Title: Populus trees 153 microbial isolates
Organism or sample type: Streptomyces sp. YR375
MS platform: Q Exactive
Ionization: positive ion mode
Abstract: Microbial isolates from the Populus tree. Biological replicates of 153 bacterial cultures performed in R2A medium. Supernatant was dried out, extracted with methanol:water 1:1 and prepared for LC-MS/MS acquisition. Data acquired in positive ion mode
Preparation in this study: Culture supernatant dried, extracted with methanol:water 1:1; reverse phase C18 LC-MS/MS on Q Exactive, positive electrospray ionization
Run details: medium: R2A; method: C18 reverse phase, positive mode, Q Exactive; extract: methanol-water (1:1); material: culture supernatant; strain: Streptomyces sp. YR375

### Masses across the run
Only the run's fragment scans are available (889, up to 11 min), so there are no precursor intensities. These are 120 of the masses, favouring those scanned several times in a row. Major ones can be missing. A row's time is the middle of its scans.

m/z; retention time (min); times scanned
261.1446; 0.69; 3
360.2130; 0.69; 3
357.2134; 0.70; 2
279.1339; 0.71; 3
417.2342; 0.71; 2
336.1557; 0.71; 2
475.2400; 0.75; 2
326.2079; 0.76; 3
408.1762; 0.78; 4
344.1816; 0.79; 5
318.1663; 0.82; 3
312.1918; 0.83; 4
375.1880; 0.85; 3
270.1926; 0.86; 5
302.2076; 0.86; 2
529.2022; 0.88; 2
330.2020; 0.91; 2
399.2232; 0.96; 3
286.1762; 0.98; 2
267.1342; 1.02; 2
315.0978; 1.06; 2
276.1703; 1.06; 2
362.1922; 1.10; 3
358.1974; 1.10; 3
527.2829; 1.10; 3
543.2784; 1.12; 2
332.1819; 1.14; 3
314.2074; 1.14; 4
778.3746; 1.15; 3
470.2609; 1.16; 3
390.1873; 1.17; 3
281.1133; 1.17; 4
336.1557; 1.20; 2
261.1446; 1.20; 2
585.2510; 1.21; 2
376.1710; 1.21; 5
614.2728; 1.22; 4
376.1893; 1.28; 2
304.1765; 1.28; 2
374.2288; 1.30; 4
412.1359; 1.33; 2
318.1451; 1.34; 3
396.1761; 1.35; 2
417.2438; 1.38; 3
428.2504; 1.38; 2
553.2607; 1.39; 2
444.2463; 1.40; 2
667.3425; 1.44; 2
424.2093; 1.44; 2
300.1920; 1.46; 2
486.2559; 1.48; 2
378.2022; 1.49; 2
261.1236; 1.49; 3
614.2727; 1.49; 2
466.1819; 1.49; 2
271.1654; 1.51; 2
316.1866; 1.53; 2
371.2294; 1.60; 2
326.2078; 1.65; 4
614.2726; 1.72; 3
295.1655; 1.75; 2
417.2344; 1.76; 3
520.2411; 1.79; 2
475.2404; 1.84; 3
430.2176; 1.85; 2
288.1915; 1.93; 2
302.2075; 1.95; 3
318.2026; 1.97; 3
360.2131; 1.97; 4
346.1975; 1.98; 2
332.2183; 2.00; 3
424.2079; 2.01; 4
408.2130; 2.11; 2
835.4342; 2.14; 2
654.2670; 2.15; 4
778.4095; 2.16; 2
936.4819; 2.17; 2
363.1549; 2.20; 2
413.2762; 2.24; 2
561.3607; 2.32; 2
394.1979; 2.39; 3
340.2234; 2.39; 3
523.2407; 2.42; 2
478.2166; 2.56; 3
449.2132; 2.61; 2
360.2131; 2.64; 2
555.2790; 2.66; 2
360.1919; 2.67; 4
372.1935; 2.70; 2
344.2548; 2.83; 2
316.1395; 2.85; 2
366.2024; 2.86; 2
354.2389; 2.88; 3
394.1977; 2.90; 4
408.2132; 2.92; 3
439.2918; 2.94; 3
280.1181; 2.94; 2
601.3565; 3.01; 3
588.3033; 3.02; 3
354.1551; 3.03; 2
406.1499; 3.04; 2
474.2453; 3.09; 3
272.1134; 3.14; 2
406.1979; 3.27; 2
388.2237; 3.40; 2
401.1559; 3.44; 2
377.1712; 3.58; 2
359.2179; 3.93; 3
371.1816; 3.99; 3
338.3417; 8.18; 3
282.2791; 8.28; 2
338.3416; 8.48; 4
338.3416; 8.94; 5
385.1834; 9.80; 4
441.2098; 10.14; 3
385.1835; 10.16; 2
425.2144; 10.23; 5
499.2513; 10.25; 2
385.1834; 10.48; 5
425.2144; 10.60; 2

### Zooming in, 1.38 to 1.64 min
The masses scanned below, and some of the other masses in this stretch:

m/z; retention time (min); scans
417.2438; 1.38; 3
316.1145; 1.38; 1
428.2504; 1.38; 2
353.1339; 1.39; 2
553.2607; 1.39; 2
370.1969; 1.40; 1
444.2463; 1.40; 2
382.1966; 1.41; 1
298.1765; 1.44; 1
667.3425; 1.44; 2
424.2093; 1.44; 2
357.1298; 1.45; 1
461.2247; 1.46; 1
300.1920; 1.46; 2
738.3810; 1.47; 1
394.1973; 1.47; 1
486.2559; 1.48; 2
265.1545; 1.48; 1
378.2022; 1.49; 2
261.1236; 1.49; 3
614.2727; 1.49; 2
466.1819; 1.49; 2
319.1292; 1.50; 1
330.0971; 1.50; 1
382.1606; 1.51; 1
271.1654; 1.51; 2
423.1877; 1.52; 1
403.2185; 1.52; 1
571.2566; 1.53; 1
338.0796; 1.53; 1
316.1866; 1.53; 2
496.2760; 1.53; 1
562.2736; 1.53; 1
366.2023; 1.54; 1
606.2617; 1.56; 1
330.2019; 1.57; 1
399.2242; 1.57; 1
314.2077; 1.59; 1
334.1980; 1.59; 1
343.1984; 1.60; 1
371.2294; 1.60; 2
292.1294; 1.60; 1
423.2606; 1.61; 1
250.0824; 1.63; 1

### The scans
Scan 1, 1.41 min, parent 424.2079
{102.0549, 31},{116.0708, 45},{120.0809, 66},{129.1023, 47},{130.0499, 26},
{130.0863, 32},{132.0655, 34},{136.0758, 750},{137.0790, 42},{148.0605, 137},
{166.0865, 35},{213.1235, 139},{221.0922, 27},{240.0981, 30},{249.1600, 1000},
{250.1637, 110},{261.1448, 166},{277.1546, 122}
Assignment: C20H30N3O7+; most likely C20H29N3O7 as [M+H]+. No structure assigned. Confidence 0.98.
Annotated peaks: 277.1546: C15H21N2O3+; 261.1448: C11H21N2O5+; 249.1600: C14H21N2O2+; 213.1235: C10H17N2O3+; 148.0605: C5H10NO4+; 136.0758: C8H10NO+; 116.0708: C5H10NO2+
Ranked candidates for C20H29N3O7 [M+H]+: Tyr-Leu-Glu, CC(C)CC(NC(=O)C(N)Cc1ccc(O)cc1)C(=O)NC(CCC(=O)O)C(=O)O: 0.10; Leu-Tyr-Glu, CC(C)CC(N)C(=O)NC(Cc1ccc(O)cc1)C(=O)NC(CCC(=O)O)C(=O)O: 0.04; something else: 0.86

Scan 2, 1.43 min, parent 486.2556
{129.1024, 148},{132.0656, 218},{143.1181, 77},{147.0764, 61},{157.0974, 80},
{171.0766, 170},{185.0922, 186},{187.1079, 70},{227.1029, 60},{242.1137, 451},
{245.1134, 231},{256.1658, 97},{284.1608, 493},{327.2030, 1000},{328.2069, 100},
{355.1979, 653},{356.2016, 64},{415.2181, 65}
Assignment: C21H36N5O8+; most likely C21H35N5O8 as [M+H]+. No structure assigned. Confidence 0.96.
Annotated peaks: 415.2181: C18H31N4O7+ loss of C3H5NO; 355.1979: C16H27N4O5+; 327.2030: C15H27N4O4+; 284.1608: C13H22N3O4+; 256.1658: C12H22N3O3+; 245.1134: C10H17N2O5+; 242.1137: C10H16N3O4+; 227.1029: C10H15N2O4+; 187.1079: C8H15N2O3+; 185.0922: C8H13N2O3+; 171.0766: C7H11N2O3+; 157.0974: C7H13N2O2+; 147.0764: C5H11N2O3+; 143.1181: C7H15N2O+; 132.0656: C5H10NO3+

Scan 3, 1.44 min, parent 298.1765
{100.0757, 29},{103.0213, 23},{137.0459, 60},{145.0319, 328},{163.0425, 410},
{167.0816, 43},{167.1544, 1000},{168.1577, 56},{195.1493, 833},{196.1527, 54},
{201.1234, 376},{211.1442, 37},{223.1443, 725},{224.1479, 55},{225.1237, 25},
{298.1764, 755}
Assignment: Best ion formula, uncertain: C14H24N3O4+. Confidence 0.52.
Annotated peaks: 298.1764: precursor; 223.1443: C12H19N2O2+ loss of C2H5NO2; 201.1234: C9H17N2O3+ loss of C5H7NO; 195.1493: C11H19N2O+; 167.1544: C10H19N2+; 167.0816: C8H11N2O2+

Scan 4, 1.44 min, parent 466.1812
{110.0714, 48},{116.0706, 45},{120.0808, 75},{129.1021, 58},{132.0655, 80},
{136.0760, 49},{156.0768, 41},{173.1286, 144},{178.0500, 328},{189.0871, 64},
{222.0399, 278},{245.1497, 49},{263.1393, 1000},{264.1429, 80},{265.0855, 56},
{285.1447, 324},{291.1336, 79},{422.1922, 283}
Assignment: Composition C19H29N3NaO9+; not identified further. Another ion of the same compound would help confirm this. Confidence 0.91.
Annotated peaks: 291.1336: C15H19N2O4+; 285.1447: C13H21N2O5+; 265.0855: C17H13O3+; 263.1393: C14H19N2O3+; 245.1497: C11H21N2O4+; 222.0399: C10H8NO5+; 189.0871: C7H13N2O4+; 178.0500: C9H8NO3+; 173.1286: C8H17N2O2+; 156.0768: C6H10N3O2+; 136.0760: C8H10NO+; 132.0655: C5H10NO3+; 116.0706: C5H10NO2+; 110.0714: C5H8N3+

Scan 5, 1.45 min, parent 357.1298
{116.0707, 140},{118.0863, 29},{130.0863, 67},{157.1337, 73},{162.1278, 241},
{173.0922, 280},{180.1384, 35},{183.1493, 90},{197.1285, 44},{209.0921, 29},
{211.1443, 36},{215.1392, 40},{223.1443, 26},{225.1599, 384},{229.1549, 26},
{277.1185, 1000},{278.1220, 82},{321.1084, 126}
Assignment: Tentative formulas, best first: C15H21N2O8+, score 0.74. If right, neutral C15H20N2O8, [M+H]+. If C15H21N2O8+: fragment formulas: 321.1084 C15H17N2O6+, 277.1185 C14H17N2O4+, 225.1599 C12H21N2O2+, 197.1285 C10H17N2O2+, 173.0922 C7H13N2O3+, 162.1278 C11H16N+, 157.1337 C8H17N2O+, 130.0863 C6H12NO2+, 116.0707 C5H10NO2+. Neutral losses: 2 H2O to 321.1084.

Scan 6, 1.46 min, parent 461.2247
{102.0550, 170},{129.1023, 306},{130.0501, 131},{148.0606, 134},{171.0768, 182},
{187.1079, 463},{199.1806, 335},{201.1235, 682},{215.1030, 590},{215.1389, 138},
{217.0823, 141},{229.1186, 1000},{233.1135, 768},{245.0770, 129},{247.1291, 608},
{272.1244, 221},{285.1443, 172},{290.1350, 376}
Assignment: C19H33N4O9+; most likely C19H32N4O9 as [M+H]+. No structure assigned. Confidence 0.93.
Annotated peaks: 290.1350: C11H20N3O6+; 285.1443: C13H21N2O5+; 272.1244: C11H18N3O5+; 247.1291: C10H19N2O5+; 245.0770: C9H13N2O6+; 233.1135: C9H17N2O5+; 229.1186: C10H17N2O4+; 217.0823: C8H13N2O5+; 215.1389: C10H19N2O3+; 215.1030: C9H15N2O4+; 201.1235: C9H17N2O3+; 199.1806: C11H23N2O+; 187.1079: C8H15N2O3+; 171.0768: C7H11N2O3+; 148.0606: C5H10NO4+; 130.0501: C5H8NO3+; 102.0550: C4H8NO2+

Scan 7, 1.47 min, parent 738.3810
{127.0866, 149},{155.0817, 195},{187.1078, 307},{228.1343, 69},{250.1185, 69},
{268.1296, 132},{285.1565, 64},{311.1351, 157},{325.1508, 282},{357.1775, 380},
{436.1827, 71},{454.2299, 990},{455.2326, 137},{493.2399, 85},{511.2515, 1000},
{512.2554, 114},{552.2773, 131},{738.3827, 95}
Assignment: Small ions: 155.0817 C7H11N2O2+, 127.0866 C6H11N2O+.

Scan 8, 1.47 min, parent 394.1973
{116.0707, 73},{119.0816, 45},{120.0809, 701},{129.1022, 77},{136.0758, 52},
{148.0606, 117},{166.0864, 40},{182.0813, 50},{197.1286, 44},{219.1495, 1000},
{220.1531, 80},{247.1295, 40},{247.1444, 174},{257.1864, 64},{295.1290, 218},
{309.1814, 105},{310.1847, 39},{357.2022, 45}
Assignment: [M+H]+ of C19H27N3O6; a weak lead is Val-Phe-Glu, CC(C)C(N)C(=O)NC(Cc1ccccc1)C(=O)NC(CCC(=O)O)C(=O)O or something close to it. Confidence 0.66.
Annotated peaks: 309.1814: C16H25N2O4+ loss of C3H3NO2; 295.1290: C14H19N2O5+ loss of C5H9NO; 257.1864: C13H25N2O3+; 247.1444: C14H19N2O2+; 247.1295: C10H19N2O5+; 219.1495: C13H19N2O+; 197.1286: C10H17N2O2+; 182.0813: C9H12NO3+; 148.0606: C5H10NO4+; 136.0758: C8H10NO+; 119.0816: C4H11N2O2+; 116.0707: C5H10NO2+

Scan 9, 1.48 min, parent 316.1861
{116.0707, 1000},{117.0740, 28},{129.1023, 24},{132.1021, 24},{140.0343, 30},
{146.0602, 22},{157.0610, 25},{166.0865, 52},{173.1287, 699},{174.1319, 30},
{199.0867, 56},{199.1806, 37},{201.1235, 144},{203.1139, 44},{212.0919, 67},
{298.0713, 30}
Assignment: [M+H]+ of C14H25N3O5; a weak lead is Leu-Ser-Pro, CC(C)CC(N)C(=O)NC(CO)C(=O)N1CCCC1C(=O)O or something close to it. Confidence 0.51.
Annotated peaks: 212.0919: C10H14NO4+; 201.1235: C9H17N2O3+; 199.0867: C12H11N2O+; 173.1287: C8H17N2O2+; 166.0865: C9H12NO2+; 116.0707: C5H10NO2+

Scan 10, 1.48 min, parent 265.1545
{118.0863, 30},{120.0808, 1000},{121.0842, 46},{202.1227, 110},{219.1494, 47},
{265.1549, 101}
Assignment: Likely Phenylalanylvaline, CC(C)C(NC(=O)C(N)Cc1ccccc1)C(=O)O or a close isomer (C14H20N2O3, [M+H]+). Confidence 0.81.
Annotated peaks: 265.1549: precursor; 219.1494: C13H19N2O+ loss of CH2O2; 202.1227: C13H16NO+ loss of CH5NO2

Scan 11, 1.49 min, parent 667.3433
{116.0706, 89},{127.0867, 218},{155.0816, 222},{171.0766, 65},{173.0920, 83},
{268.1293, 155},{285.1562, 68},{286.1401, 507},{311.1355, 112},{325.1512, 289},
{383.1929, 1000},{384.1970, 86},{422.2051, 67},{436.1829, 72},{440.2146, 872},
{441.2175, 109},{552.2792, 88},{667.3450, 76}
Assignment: Small ions: 173.0920 C7H13N2O3+, 171.0766 C7H11N2O3+, 155.0816 C7H11N2O2+, 127.0867 C6H11N2O+, 116.0706 C5H10NO2+.

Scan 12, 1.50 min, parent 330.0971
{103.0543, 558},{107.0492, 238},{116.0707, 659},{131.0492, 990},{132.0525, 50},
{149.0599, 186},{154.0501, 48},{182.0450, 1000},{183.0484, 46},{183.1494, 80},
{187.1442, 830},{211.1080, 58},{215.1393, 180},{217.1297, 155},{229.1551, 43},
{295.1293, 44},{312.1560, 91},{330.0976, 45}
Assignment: Best ion formula, uncertain: C17H16NO6+. Confidence 0.70.
Annotated peaks: 330.0976: precursor; 182.0450: C8H8NO4+; 154.0501: C7H8NO3+; 149.0599: C9H9O2+; 131.0492: C9H7O+; 116.0707: C5H10NO2+; 107.0492: C7H7O+; 103.0543: C8H7+

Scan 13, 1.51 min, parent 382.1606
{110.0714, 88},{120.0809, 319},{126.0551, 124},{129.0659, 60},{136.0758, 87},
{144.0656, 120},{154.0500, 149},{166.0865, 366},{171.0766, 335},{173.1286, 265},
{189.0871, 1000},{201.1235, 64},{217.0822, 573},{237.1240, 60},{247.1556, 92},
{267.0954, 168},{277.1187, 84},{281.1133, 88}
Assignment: Likely Ser-Glu-Phe, NC(CO)C(=O)NC(CCC(=O)O)C(=O)NC(Cc1ccccc1)C(=O)O or a close isomer (C17H23N3O7, [M+H]+). Confidence 0.71.
Annotated peaks: 281.1133: C13H17N2O5+; 277.1187: C14H17N2O4+; 237.1240: C12H17N2O3+; 217.0822: C8H13N2O5+; 201.1235: C9H17N2O3+; 189.0871: C7H13N2O4+; 173.1286: C8H17N2O2+; 171.0766: C7H11N2O3+; 166.0865: C9H12NO2+; 154.0500: C7H8NO3+; 144.0656: C6H10NO3+; 136.0758: C8H10NO+; 129.0659: C5H9N2O2+; 126.0551: C6H8NO2+; 110.0714: C5H8N3+

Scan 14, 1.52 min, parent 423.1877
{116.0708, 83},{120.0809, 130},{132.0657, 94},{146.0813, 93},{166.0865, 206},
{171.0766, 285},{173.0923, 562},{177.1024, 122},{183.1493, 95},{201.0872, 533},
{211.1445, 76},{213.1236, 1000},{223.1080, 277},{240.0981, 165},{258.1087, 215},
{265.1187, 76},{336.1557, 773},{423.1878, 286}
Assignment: C19H27N4O7+; most likely C19H26N4O7 as [M+H]+. No structure assigned. Confidence 0.99.
Annotated peaks: 423.1878: precursor; 336.1557: C16H22N3O5+ loss of C3H5NO2; 265.1187: C13H17N2O4+; 258.1087: C10H16N3O5+; 240.0981: C10H14N3O4+; 223.1080: C11H15N2O3+; 213.1236: C10H17N2O3+; 211.1445: C11H19N2O2+; 201.0872: C8H13N2O4+; 183.1493: C10H19N2O+; 177.1024: C10H13N2O+; 173.0923: C7H13N2O3+; 171.0766: C7H11N2O3+; 166.0865: C9H12NO2+; 146.0813: C6H12NO3+; 132.0657: C5H10NO3+; 116.0708: C5H10NO2+

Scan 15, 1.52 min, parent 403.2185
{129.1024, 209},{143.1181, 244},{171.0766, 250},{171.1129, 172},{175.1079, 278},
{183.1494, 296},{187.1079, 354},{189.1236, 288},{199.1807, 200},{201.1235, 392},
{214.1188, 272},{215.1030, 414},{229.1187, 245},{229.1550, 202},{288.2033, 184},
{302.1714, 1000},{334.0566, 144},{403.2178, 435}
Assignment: C17H31N4O7+; most likely C17H30N4O7 as [M+H]+. No structure assigned. Confidence 0.95.
Annotated peaks: 403.2178: precursor; 302.1714: C13H24N3O5+; 229.1550: C11H21N2O3+; 229.1187: C10H17N2O4+; 215.1030: C9H15N2O4+; 214.1188: C9H16N3O3+; 201.1235: C9H17N2O3+; 199.1807: C11H23N2O+; 189.1236: C8H17N2O3+; 187.1079: C8H15N2O3+; 183.1494: C10H19N2O+; 175.1079: C7H15N2O3+; 171.1129: C8H15N2O2+; 171.0766: C7H11N2O3+; 143.1181: C7H15N2O+

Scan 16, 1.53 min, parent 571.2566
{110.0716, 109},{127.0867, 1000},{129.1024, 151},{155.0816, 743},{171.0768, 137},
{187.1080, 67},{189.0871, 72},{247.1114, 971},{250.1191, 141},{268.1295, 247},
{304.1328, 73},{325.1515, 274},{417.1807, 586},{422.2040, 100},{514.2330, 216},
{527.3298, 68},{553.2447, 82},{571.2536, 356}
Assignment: C24H39N6O8S+; most likely C24H38N6O8S as [M+H]+. No structure assigned. Confidence 0.98. Likely class: Polypeptides.
Annotated peaks: 571.2536: precursor; 553.2447: C24H37N6O7S+ loss of H2O; 514.2330: C22H36N5O7S+ loss of C2H3NO; 422.2040: C19H28N5O6+; 417.1807: C17H29N4O6S+; 325.1515: C14H21N4O5+; 268.1295: C12H18N3O4+; 250.1191: C12H16N3O3+; 189.0871: C7H13N2O4+; 187.1080: C8H15N2O3+; 171.0768: C7H11N2O3+; 155.0816: C7H11N2O2+; 127.0867: C6H11N2O+; 110.0716: C5H8N3+
Ranked candidates for C24H38N6O8S [M+H]+: CSCCC(NC(=O)C1CCCN1C(=O)CNC(=O)C1CC(O)CN1C(=O)C1CCCN1C(=O)CN)C(=O)O (in silico): 0.12; something else: 0.88

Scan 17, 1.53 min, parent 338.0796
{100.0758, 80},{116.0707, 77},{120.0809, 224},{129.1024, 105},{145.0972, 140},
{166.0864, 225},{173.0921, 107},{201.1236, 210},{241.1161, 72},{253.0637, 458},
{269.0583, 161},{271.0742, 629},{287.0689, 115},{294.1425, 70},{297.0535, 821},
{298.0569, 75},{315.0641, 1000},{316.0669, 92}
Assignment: Small ions: 173.0921 C7H13N2O3+, 116.0707 C5H10NO2+, 100.0758 C5H10NO+.

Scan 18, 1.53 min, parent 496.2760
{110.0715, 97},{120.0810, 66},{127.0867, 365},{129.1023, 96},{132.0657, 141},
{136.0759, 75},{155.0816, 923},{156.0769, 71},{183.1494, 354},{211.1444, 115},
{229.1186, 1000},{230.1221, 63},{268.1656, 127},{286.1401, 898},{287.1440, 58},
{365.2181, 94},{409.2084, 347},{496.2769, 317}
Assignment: C23H38N5O7+; most likely C23H37N5O7 as [M+H]+. No structure assigned. Confidence 0.97. Likely class: Polypeptides.
Annotated peaks: 496.2769: precursor; 409.2084: C19H29N4O6+ loss of C4H9NO; 365.2181: C18H29N4O4+; 286.1401: C12H20N3O5+; 268.1656: C13H22N3O3+; 229.1186: C10H17N2O4+; 211.1444: C11H19N2O2+; 183.1494: C10H19N2O+; 156.0769: C6H10N3O2+; 155.0816: C7H11N2O2+; 136.0759: C8H10NO+; 132.0657: C5H10NO3+; 127.0867: C6H11N2O+; 110.0715: C5H8N3+
Ranked candidates for C23H37N5O7 [M+H]+: CC(C)CC(NC(=O)C1CCCN1)C(=O)NCC(=O)N1CCCC1C(=O)N1CC(O)CC1C(=O)O (in silico): 0.08; CCC(C)C(NC(=O)C1CCCN1)C(=O)NCC(=O)N1CCCC1C(=O)N1CC(O)CC1C(=O)O (in silico): 0.03; something else: 0.89

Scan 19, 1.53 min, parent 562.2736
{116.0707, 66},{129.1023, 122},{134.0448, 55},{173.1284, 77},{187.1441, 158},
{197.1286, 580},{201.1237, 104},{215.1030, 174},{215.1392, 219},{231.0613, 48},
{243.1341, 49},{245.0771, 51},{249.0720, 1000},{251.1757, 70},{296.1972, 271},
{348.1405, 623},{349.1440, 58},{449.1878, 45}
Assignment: C23H40N5O11+; most likely C23H39N5O11 as [M+H]+. No structure assigned. Confidence 0.96.
Annotated peaks: 449.1878: C17H29N4O10+; 348.1405: C13H22N3O8+; 296.1972: C15H26N3O3+; 251.1757: C14H23N2O2+; 249.0720: C8H13N2O7+; 245.0771: C9H13N2O6+; 243.1341: C11H19N2O4+; 231.0613: C8H11N2O6+; 215.1392: C10H19N2O3+; 215.1030: C9H15N2O4+; 201.1237: C9H17N2O3+; 197.1286: C10H17N2O2+; 187.1441: C9H19N2O2+; 173.1284: C8H17N2O2+; 134.0448: C4H8NO4+; 116.0707: C5H10NO2+

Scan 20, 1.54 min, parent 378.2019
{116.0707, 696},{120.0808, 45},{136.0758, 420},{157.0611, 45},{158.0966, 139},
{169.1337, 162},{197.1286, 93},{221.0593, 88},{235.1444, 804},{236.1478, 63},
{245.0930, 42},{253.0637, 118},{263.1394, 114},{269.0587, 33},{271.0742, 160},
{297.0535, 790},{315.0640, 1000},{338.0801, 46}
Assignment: C19H28N3O5+; most likely C19H27N3O5 as [M+H]+. No structure assigned. Confidence 0.97.
Annotated peaks: 263.1394: C14H19N2O3+; 245.0930: C13H13N2O3+; 235.1444: C13H19N2O2+; 197.1286: C10H17N2O2+; 169.1337: C9H17N2O+; 158.0966: C11H12N+; 157.0611: C6H9N2O3+; 136.0758: C8H10NO+; 116.0707: C5H10NO2+
Ranked candidates for C19H27N3O5 [M+H]+: Tyr-Val-Pro, CC(C)C(NC(=O)C(N)Cc1ccc(O)cc1)C(=O)N1CCCC1C(=O)O: 0.47; Val-Tyr-Pro, CC(C)C(N)C(=O)NC(Cc1ccc(O)cc1)C(=O)N1CCCC1C(=O)O: 0.12; something else: 0.41

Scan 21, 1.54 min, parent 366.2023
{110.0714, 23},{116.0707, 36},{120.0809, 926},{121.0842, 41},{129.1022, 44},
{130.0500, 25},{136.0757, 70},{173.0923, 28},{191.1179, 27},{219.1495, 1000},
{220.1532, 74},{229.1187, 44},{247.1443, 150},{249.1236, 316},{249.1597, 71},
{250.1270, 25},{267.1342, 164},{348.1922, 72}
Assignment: C18H28N3O5+; most likely C18H27N3O5 as [M+H]+. No structure assigned. Confidence 0.94.
Annotated peaks: 348.1922: C18H26N3O4+ loss of H2O; 267.1342: C13H19N2O4+ loss of C5H9NO; 249.1597: C14H21N2O2+; 249.1236: C13H17N2O3+; 247.1443: C14H19N2O2+; 229.1187: C10H17N2O4+; 219.1495: C13H19N2O+; 136.0757: C8H10NO+

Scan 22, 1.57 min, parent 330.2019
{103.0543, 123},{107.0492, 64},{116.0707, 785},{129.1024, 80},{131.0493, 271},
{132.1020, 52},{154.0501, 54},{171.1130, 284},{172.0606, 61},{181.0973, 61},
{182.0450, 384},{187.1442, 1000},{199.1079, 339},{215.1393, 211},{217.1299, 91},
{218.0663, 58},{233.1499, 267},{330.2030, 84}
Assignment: Best ion formula, uncertain: C15H28N3O5+. Confidence 0.58.
Annotated peaks: 330.2030: precursor; 233.1499: C10H21N2O4+ loss of C5H7NO; 215.1393: C10H19N2O3+; 199.1079: C9H15N2O3+; 187.1442: C9H19N2O2+; 181.0973: C9H13N2O2+; 172.0606: C7H10NO4+; 171.1130: C8H15N2O2+; 154.0501: C7H8NO3+; 132.1020: C6H14NO2+; 131.0493: C9H7O+; 116.0707: C5H10NO2+; 107.0492: C7H7O+; 103.0543: C8H7+
Ranked candidates for C15H27N3O5 [M+H]+: Ile-Thr-Pro, CCC(C)C(N)C(=O)NC(C(=O)N1CCCC1C(=O)O)C(C)O: 0.20; Leu-Thr-Pro, CC(C)CC(N)C(=O)NC(C(=O)N1CCCC1C(=O)O)C(C)O: 0.10; Thr-Ile-Pro, CCC(C)C(NC(=O)C(N)C(C)O)C(=O)N1CCCC1C(=O)O: 0.07; Thr-Leu-Pro, CC(C)CC(NC(=O)C(N)C(C)O)C(=O)N1CCCC1C(=O)O: 0.05; something else: 0.58

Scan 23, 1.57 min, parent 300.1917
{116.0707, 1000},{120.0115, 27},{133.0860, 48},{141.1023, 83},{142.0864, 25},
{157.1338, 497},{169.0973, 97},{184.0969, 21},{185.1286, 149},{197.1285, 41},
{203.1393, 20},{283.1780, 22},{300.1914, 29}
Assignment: C14H26N3O4+; most likely C14H25N3O4 as [M+H]+. No structure assigned. Confidence 1.00. Likely class: Carboxylic acids and derivatives.
Annotated peaks: 300.1914: precursor; 197.1285: C10H17N2O2+; 185.1286: C9H17N2O2+; 169.0973: C8H13N2O2+; 157.1338: C8H17N2O+; 141.1023: C7H13N2O+; 116.0707: C5H10NO2+

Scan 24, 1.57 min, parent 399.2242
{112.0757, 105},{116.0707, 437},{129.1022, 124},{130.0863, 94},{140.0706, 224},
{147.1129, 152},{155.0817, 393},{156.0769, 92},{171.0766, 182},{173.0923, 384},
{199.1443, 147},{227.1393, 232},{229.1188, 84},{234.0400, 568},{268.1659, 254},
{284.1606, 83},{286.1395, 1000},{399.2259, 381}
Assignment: C18H31N4O6+; most likely C18H30N4O6 as [M+H]+. No structure assigned. Confidence 0.94.
Annotated peaks: 399.2259: precursor; 286.1395: C12H20N3O5+; 284.1606: C13H22N3O4+; 268.1659: C13H22N3O3+; 229.1188: C10H17N2O4+; 227.1393: C11H19N2O3+; 199.1443: C10H19N2O2+; 173.0923: C7H13N2O3+; 171.0766: C7H11N2O3+; 156.0769: C6H10N3O2+; 155.0817: C7H11N2O2+; 147.1129: C6H15N2O2+; 140.0706: C7H10NO2+; 130.0863: C6H12NO2+; 116.0707: C5H10NO2+; 112.0757: C6H10NO+

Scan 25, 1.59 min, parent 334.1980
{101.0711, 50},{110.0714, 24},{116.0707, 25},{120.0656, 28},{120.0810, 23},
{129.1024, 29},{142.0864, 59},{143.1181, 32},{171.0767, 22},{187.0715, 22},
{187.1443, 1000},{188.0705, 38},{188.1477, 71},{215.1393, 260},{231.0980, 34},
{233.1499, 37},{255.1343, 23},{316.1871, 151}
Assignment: C14H28N3O6+; most likely C14H27N3O6 as [M+H]+. No structure assigned. Confidence 0.94. Likely class: Polypeptides.
Annotated peaks: 316.1871: C14H26N3O5+ loss of H2O; 215.1393: C10H19N2O3+; 187.1443: C9H19N2O2+; 142.0864: C7H12NO2+; 101.0711: C4H9N2O+
Ranked candidates for C14H27N3O6 [M+H]+: Thr-Leu-Thr, CC(C)CC(NC(=O)C(N)C(C)O)C(=O)NC(C(=O)O)C(C)O: 0.19; Thr-Ile-Thr, CCC(C)C(NC(=O)C(N)C(C)O)C(=O)NC(C(=O)O)C(C)O: 0.11; something else: 0.70

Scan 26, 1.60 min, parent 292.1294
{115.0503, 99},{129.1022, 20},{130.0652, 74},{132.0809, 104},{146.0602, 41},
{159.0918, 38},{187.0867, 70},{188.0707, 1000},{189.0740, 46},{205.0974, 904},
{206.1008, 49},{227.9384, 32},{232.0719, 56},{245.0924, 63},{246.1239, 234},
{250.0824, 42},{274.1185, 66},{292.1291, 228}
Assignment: Likely NC(CO)C(=O)NC(Cc1c[nH]c2ccccc12)C(=O)O or a close isomer (C14H17N3O4, [M+H]+). Confidence 0.71.
Annotated peaks: 292.1291: precursor; 274.1185: C14H16N3O3+ loss of H2O; 250.0824: C11H12N3O4+ loss of C3H6; 246.1239: C13H16N3O2+ loss of CH2O2; 245.0924: C13H13N2O3+ loss of CH5NO; 232.0719: C11H10N3O3+ loss of C3H8O; 205.0974: C11H13N2O2+ loss of C3H5NO2; 188.0707: C11H10NO2+; 187.0867: C11H11N2O+; 146.0602: C9H8NO+; 132.0809: C9H10N+; 130.0652: C9H8N+; 115.0503: C4H7N2O2+

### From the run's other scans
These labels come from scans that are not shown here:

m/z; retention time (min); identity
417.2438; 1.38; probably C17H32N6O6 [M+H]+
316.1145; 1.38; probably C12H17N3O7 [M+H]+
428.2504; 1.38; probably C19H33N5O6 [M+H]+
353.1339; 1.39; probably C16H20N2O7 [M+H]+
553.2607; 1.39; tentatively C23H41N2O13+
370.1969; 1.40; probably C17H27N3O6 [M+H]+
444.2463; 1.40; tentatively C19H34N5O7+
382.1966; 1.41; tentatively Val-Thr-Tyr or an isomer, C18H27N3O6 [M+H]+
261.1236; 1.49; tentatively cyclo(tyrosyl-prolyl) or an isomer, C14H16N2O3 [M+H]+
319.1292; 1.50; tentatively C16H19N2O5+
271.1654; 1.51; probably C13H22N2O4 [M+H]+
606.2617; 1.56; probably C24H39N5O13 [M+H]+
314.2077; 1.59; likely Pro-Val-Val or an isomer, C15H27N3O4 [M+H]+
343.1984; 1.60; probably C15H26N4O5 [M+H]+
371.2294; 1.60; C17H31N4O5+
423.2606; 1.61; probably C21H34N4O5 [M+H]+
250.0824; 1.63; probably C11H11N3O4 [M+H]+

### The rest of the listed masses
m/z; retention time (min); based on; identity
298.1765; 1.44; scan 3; tentatively C14H24N3O4+
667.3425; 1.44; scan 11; unknown
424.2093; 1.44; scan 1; probably C20H29N3O7 [M+H]+
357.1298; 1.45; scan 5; unknown
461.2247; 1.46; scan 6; probably C19H32N4O9 [M+H]+
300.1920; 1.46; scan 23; probably C14H25N3O4 [M+H]+
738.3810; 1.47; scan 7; unknown
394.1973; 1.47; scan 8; tentatively Val-Phe-Glu or an isomer, C19H27N3O6 [M+H]+
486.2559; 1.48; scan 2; probably C21H35N5O8 [M+H]+
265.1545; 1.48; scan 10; likely Phenylalanylvaline or an isomer, C14H20N2O3 [M+H]+
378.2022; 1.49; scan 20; probably C19H27N3O5 [M+H]+
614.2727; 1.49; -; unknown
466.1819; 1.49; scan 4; probably C19H29N3NaO9+
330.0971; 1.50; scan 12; tentatively C17H16NO6+
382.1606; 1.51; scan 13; likely Ser-Glu-Phe or an isomer, C17H23N3O7 [M+H]+
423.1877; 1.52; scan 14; probably C19H26N4O7 [M+H]+
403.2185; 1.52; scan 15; probably C17H30N4O7 [M+H]+
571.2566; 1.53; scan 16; probably C24H38N6O8S [M+H]+
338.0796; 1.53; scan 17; unknown
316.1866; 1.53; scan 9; tentatively Leu-Ser-Pro or an isomer, C14H25N3O5 [M+H]+
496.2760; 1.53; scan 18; probably C23H37N5O7 [M+H]+
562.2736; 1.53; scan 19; probably C23H39N5O11 [M+H]+
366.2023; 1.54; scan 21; probably C18H27N3O5 [M+H]+
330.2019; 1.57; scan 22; tentatively C15H28N3O5+
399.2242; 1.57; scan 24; probably C18H30N4O6 [M+H]+
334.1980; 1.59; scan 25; probably C14H27N3O6 [M+H]+
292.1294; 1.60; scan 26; likely NC(CO)C(=O)NC(Cc1c[nH]c2ccccc12)C(=O)O or an isomer, C14H17N3O4 [M+H]+